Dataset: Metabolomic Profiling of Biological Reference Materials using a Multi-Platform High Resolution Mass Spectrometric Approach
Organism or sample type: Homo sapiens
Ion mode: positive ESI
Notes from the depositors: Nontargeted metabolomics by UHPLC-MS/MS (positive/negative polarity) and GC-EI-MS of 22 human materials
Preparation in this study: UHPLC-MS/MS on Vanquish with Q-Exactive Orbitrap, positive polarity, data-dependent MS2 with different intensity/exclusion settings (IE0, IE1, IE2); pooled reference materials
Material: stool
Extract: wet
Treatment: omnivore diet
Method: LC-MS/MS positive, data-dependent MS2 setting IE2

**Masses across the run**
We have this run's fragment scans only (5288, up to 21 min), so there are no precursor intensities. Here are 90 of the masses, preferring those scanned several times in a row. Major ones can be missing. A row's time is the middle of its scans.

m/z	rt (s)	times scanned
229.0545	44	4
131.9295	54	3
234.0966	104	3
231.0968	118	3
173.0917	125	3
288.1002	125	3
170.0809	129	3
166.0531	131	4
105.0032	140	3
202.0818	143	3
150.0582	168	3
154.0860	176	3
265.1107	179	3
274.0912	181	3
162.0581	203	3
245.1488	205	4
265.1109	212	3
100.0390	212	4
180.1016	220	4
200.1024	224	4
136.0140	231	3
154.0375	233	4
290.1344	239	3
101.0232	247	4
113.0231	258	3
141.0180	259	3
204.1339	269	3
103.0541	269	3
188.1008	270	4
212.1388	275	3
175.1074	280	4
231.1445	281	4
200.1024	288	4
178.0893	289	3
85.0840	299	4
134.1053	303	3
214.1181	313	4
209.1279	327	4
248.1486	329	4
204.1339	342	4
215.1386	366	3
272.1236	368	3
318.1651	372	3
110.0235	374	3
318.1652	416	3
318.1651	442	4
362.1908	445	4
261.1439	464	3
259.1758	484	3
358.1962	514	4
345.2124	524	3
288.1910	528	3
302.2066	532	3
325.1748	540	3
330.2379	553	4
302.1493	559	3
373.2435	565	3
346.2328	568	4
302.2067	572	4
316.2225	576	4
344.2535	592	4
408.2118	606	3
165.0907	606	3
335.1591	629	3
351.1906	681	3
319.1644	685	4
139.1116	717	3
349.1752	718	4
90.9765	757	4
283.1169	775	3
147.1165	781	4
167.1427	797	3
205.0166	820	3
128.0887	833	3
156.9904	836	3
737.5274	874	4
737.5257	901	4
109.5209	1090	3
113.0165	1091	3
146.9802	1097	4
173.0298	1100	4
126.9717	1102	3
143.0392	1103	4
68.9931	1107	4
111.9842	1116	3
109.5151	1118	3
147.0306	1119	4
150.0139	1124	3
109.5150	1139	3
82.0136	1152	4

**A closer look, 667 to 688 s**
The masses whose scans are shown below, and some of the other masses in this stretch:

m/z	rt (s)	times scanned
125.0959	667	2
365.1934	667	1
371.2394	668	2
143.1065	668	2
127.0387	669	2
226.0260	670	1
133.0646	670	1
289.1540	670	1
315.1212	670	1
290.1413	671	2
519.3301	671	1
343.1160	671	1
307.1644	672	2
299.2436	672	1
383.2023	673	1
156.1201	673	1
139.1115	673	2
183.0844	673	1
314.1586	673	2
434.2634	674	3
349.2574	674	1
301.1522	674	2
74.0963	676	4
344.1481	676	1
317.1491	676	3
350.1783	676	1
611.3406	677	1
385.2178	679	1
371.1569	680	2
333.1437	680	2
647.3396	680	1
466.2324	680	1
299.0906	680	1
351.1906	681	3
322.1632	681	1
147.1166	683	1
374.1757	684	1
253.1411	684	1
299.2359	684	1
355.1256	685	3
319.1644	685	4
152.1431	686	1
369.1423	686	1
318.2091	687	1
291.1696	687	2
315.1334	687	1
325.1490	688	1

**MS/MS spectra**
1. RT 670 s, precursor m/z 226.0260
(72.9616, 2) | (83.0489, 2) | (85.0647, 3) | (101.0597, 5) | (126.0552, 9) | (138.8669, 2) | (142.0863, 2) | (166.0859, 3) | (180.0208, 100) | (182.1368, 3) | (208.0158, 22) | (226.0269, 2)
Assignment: Ion C10H9ClNO3+, likely [M+H]+ of C10H8ClNO3; structure open. Estimated probability 0.85.
Fragment ions:
226.0269 precursor
208.0158 C10H7ClNO2+ (loss of H2O)
180.0208 C9H7ClNO+ (loss of CH2O2)
126.0552 C6H8NO2+ (loss of C4HClO)

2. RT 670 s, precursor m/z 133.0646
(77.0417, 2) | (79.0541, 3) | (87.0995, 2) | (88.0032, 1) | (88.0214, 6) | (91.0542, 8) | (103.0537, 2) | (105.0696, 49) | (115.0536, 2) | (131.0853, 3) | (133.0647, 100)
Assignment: Composition C9H9O+; not identified further. Estimated probability 1.00.
Fragment ions:
133.0647 precursor
105.0696 C8H9+ (loss of CO)
103.0537 C8H7+ (loss of CH2O)
91.0542 C7H7+ (loss of C2H2O)
79.0541 C6H7+ (loss of C3H2O)

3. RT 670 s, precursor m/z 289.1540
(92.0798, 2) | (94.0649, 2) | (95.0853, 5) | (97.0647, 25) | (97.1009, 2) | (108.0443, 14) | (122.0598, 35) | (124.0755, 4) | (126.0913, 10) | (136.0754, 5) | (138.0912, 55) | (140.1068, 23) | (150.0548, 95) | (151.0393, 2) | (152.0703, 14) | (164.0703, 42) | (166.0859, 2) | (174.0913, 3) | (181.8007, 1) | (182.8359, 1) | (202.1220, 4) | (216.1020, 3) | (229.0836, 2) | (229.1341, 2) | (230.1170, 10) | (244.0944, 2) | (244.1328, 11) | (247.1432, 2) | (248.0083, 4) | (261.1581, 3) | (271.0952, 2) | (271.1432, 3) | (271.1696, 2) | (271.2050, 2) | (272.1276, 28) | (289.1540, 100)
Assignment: Composition C16H21N2O3+; not identified further. Estimated probability 0.99.
Fragment ions:
289.1540 precursor
272.1276 C16H18NO3+ (loss of NH3)
244.1328 C15H18NO2+ (loss of CH3NO)
230.1170 C14H16NO2+ (loss of C2H5NO)
202.1220 C13H16NO+ (loss of C3H5NO2)
164.0703 C9H10NO2+
152.0703 C8H10NO2+
150.0548 C8H8NO2+
140.1068 C8H14NO+
138.0912 C8H12NO+
136.0754 C8H10NO+
126.0913 C7H12NO+
124.0755 C7H10NO+
122.0598 C7H8NO+
108.0443 C6H6NO+
97.0647 C6H9O+
95.0853 C7H11+

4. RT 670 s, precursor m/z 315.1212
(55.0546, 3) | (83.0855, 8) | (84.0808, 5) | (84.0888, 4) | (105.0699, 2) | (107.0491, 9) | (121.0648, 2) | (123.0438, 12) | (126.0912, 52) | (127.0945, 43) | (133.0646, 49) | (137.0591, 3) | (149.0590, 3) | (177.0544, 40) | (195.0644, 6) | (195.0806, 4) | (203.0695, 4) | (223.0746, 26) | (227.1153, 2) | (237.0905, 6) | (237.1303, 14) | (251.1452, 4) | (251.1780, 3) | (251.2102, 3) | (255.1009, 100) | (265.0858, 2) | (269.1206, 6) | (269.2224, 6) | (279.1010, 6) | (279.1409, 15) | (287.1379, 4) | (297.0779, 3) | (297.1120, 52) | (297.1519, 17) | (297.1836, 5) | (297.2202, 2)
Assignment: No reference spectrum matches. Formula: undetermined. Losses from the precursor: C2H4O2 to 255.1009. Low-mass fragments fit 126.0912 C7H12NO+, 123.0438 C7H7O2+, 107.0491 C7H7O+, 84.0808 C5H10N+, 83.0855 C6H11+.

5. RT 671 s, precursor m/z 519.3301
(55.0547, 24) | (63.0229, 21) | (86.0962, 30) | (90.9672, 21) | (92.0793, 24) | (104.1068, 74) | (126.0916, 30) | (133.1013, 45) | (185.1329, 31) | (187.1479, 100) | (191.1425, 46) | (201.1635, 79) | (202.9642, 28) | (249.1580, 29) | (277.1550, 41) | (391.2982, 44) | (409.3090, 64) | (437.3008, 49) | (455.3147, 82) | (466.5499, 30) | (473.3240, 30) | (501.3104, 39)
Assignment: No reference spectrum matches. Formula: undetermined. Losses from the precursor: CH2O2 to 473.3240, CH2O2 + H2O to 455.3147. Low-mass fragments fit 133.1013 C10H13+, 126.0916 C7H12NO+, 104.1068 C5H14NO+, 86.0962 C5H12N+, 63.0229 C5H3+. Commonly read as 104.1068 (choline), 86.0962 (leucine or isoleucine immonium), though other structures fit.

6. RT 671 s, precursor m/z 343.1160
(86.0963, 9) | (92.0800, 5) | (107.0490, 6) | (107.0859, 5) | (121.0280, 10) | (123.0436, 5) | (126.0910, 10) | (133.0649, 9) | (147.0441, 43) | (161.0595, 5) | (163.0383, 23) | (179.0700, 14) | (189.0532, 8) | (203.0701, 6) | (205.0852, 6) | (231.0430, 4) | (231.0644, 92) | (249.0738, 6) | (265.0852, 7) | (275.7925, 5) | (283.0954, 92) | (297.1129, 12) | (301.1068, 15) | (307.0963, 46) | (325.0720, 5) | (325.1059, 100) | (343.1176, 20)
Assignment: Ion C19H19O6+, likely [M+H]+ of C19H18O6; structure open. Estimated probability 0.75.
Fragment ions:
343.1176 precursor
325.1059 C19H17O5+ (loss of H2O)
307.0963 C19H15O4+ (loss of 2 H2O)
301.1068 C17H17O5+ (loss of C2H2O)
283.0954 C17H15O4+ (loss of C2H4O2)
265.0852 C17H13O3+ (loss of C2H6O3)
231.0644 C13H11O4+
205.0852 C12H13O3+
203.0701 C12H11O3+
179.0700 C10H11O3+
163.0383 C9H7O3+
161.0595 C10H9O2+
147.0441 C9H7O2+
133.0649 C9H9O+
123.0436 C7H7O2+
121.0280 C7H5O2+
107.0859 C8H11+
107.0490 C7H7O+

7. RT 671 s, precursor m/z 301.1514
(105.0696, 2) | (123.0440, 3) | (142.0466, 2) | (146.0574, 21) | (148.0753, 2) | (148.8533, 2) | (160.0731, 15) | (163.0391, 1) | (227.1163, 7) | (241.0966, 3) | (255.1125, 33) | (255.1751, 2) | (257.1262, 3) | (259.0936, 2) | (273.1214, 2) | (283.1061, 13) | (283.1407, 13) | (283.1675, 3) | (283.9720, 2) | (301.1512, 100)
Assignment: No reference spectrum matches. Formula: undetermined. Losses from the precursor: H2O to 283.1407. Low-mass fragments fit 123.0440 C7H7O2+.

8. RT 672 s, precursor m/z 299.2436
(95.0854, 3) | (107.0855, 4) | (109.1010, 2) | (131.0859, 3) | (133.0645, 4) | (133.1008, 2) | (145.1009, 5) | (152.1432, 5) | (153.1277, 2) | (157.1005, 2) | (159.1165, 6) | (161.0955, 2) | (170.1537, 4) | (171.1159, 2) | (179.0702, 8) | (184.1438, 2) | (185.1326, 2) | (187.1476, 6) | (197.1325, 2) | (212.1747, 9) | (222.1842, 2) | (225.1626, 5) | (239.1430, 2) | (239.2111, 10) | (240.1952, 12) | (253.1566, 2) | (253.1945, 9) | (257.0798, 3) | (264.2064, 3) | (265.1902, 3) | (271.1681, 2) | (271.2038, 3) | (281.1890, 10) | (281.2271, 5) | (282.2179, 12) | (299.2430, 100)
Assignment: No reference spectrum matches. Ranked ion formulas (unconfirmed): C15H31N4O2+ 0.81. The first would be C15H30N4O2 as [M+H]+. If C15H31N4O2+: fragments: 282.2179 C15H28N3O2+, 264.2064 C15H26N3O+, 240.1952 C14H26NO2+, 239.2111 C14H27N2O+, 222.1842 C14H24NO+, 212.1747 C11H22N3O+, 184.1438 C9H18N3O+, 170.1537 C10H20NO+, 161.0955 C11H13O+, 159.1165 C12H15+, 157.1005 C12H13+, 153.1277 C10H17O+, 152.1432 C10H18N+, 145.1009 C11H13+, 133.1008 C10H13+, 133.0645 C9H9O+, 131.0859 C10H11+, 109.1010 C8H13+, 107.0855 C8H11+, 95.0854 C7H11+. Losses from the precursor: NH3 to 282.2179, H2O + NH3 to 264.2064.

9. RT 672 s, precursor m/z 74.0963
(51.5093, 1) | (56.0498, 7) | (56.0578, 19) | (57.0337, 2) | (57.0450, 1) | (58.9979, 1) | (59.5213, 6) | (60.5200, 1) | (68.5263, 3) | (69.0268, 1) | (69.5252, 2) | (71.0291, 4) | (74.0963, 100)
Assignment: Best ion formula, uncertain: C4H12N+.

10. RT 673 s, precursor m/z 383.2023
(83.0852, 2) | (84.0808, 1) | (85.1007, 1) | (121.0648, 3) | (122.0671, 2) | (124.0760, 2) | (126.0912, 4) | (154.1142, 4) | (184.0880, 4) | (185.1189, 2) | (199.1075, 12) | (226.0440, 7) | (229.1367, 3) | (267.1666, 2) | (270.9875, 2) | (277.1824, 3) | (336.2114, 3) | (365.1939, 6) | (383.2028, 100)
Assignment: Best ion formula, uncertain: C16H35N2O4S2+. Another ion of the same compound would help confirm this. Estimated probability 0.57.
Fragment ions:
383.2028 precursor
277.1824 C14H29O3S+
229.1367 C11H21N2OS+
199.1075 C9H15N2O3+
185.1189 C13H15N+•
184.0880 C13H12O+•
126.0912 C7H12NO+
124.0760 C7H10NO+
121.0648 C8H9O+
85.1007 C6H13+
84.0808 C5H10N+
83.0852 C6H11+

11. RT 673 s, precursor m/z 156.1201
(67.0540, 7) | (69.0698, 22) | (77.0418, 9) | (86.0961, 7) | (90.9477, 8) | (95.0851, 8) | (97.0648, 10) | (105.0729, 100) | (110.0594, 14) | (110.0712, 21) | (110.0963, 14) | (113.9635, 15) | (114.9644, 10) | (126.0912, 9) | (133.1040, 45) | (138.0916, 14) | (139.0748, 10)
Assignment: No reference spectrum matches. Formula: undetermined.

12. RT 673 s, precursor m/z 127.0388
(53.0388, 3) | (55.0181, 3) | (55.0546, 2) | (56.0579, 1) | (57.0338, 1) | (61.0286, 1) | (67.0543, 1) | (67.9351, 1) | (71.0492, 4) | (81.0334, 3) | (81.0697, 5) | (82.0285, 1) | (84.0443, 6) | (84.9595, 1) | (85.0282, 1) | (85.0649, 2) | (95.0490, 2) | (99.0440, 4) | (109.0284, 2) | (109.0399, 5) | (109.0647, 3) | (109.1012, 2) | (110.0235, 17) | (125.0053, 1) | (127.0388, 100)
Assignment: Composition C6H7O3+; not identified further.

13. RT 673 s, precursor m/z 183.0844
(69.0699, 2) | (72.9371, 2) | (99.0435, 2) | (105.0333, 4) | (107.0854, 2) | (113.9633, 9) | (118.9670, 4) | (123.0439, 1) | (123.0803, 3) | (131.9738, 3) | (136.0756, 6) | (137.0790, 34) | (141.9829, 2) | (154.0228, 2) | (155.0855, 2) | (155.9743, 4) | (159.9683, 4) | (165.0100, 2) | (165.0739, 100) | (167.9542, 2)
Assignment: Composition C9H12NO3+; not identified further. What was isolated is the M+1 isotope of that ion.

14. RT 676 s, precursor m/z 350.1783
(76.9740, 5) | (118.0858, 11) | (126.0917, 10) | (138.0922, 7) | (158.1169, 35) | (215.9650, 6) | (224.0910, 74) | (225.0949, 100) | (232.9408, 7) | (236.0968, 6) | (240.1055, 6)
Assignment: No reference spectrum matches. Formula: undetermined. Low-mass fragments fit 158.1169 C8H16NO2+, 126.0917 C7H12NO+, 118.0858 C5H12NO2+.

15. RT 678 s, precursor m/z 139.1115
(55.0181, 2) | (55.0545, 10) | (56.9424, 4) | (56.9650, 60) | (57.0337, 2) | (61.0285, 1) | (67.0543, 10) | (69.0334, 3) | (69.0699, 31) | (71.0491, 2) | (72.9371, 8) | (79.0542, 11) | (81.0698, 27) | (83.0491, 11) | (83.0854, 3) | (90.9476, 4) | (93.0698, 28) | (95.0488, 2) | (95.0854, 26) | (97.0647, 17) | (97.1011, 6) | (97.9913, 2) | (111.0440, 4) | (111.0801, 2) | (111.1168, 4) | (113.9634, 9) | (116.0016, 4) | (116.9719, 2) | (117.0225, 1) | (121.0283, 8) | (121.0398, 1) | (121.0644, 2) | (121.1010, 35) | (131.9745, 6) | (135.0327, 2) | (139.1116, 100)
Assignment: Composition C9H15O+; not identified further. Estimated probability 1.00.
Possible structures (probability):
Trans,cis-2,6-Nonadienal, CCC=CCCC=CC=O as [M+H]+: 0.10
4-Hydroxynonenal, CCCCCC(O)C=CC=O as [M+H-H2O]+: 0.05
2-prop-2-enylcyclohexan-1-one, C=CCC1CCCCC1=O as [M+H]+: 0.03
other: 0.82
Fragment ions:
139.1116 precursor
121.1010 C9H13+ (loss of H2O)
111.1168 C8H15+ (loss of CO)
97.1011 C7H13+ (loss of C2H2O)
97.0647 C6H9O+ (loss of C3H6)
95.0854 C7H11+ (loss of C2H4O)
93.0698 C7H9+ (loss of C2H6O)
83.0854 C6H11+ (loss of C3H4O)
83.0491 C5H7O+ (loss of C4H8)
81.0698 C6H9+ (loss of C3H6O)
79.0542 C6H7+ (loss of C3H8O)
69.0699 C5H9+ (loss of C4H6O)
69.0334 C4H5O+ (loss of C5H10)
67.0543 C5H7+ (loss of C4H8O)
55.0545 C4H7+ (loss of C5H8O)

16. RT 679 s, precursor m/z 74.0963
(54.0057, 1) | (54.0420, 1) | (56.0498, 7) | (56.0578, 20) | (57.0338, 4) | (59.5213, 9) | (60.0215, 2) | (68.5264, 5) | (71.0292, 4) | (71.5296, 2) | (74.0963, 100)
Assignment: Best ion formula, uncertain: C4H12N+.

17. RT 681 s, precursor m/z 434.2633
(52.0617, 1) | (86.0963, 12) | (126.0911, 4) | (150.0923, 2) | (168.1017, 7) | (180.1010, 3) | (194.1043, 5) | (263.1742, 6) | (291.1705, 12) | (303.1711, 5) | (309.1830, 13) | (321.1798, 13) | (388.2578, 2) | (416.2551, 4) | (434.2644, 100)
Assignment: Composition C23H36N3O5+; not identified further. Estimated probability 0.98.
Fragment ions:
434.2644 precursor
416.2551 C23H34N3O4+ (loss of H2O)
388.2578 C22H34N3O3+ (loss of CH2O2)
321.1798 C17H25N2O4+
291.1705 C16H23N2O3+
263.1742 C15H23N2O2+
194.1043 C10H14N2O2+•
180.1010 C10H14NO2+
168.1017 C9H14NO2+
126.0911 C7H12NO+
86.0963 C5H12N+

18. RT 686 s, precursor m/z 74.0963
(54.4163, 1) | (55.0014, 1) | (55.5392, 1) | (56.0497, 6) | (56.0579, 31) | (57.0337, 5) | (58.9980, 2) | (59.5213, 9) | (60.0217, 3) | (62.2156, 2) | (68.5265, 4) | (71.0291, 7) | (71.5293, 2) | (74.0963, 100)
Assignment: Best ion formula, uncertain: C4H12N+.

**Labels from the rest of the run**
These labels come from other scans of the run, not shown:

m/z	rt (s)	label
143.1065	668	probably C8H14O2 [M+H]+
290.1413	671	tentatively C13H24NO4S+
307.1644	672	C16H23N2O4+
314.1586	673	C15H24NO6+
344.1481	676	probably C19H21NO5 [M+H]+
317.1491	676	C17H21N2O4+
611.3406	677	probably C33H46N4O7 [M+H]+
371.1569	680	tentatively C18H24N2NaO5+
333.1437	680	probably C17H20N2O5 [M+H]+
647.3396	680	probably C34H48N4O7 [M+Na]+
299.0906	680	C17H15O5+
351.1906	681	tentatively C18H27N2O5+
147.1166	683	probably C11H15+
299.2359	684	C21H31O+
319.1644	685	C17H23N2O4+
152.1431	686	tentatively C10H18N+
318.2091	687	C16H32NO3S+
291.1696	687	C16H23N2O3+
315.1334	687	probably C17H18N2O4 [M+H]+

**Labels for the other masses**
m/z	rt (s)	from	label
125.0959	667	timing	probably [M+H-H2O]+ of the molecule that gives 143.1065 (C8H14O2)
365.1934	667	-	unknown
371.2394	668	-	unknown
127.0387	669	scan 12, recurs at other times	probably C6H7O3+ (perhaps background, or a peak's tail)
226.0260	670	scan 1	probably C10H8ClNO3 [M+H]+
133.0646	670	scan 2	C9H9O+
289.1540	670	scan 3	C16H21N2O3+
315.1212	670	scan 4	unknown
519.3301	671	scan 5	unknown
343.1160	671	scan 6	probably C19H18O6 [M+H]+
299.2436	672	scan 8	unknown
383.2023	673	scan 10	tentatively C16H35N2O4S2+
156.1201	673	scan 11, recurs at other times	unknown (perhaps background, or a peak's tail)
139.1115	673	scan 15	C9H15O+
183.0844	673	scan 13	perhaps an isotope peak of C9H12NO3+
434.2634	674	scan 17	C23H36N3O5+
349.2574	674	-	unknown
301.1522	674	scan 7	unknown
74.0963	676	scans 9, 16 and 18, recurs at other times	tentatively C4H12N+ (perhaps background, or a peak's tail)
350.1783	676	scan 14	unknown
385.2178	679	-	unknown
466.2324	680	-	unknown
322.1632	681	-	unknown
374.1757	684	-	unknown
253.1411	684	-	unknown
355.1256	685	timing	probably [M+Na]+ of the molecule that gives 333.1437 (C17H20N2O5)
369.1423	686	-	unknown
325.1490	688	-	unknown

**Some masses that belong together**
- At 668 s, 2 masses probably come from one molecule, C8H14O2: 143.1065 [M+H]+ and 125.0959 [M+H-H2O]+.
- At 680 s, 2 masses probably come from one molecule, C17H20N2O5: 333.1437 [M+H]+ and 355.1256 [M+Na]+.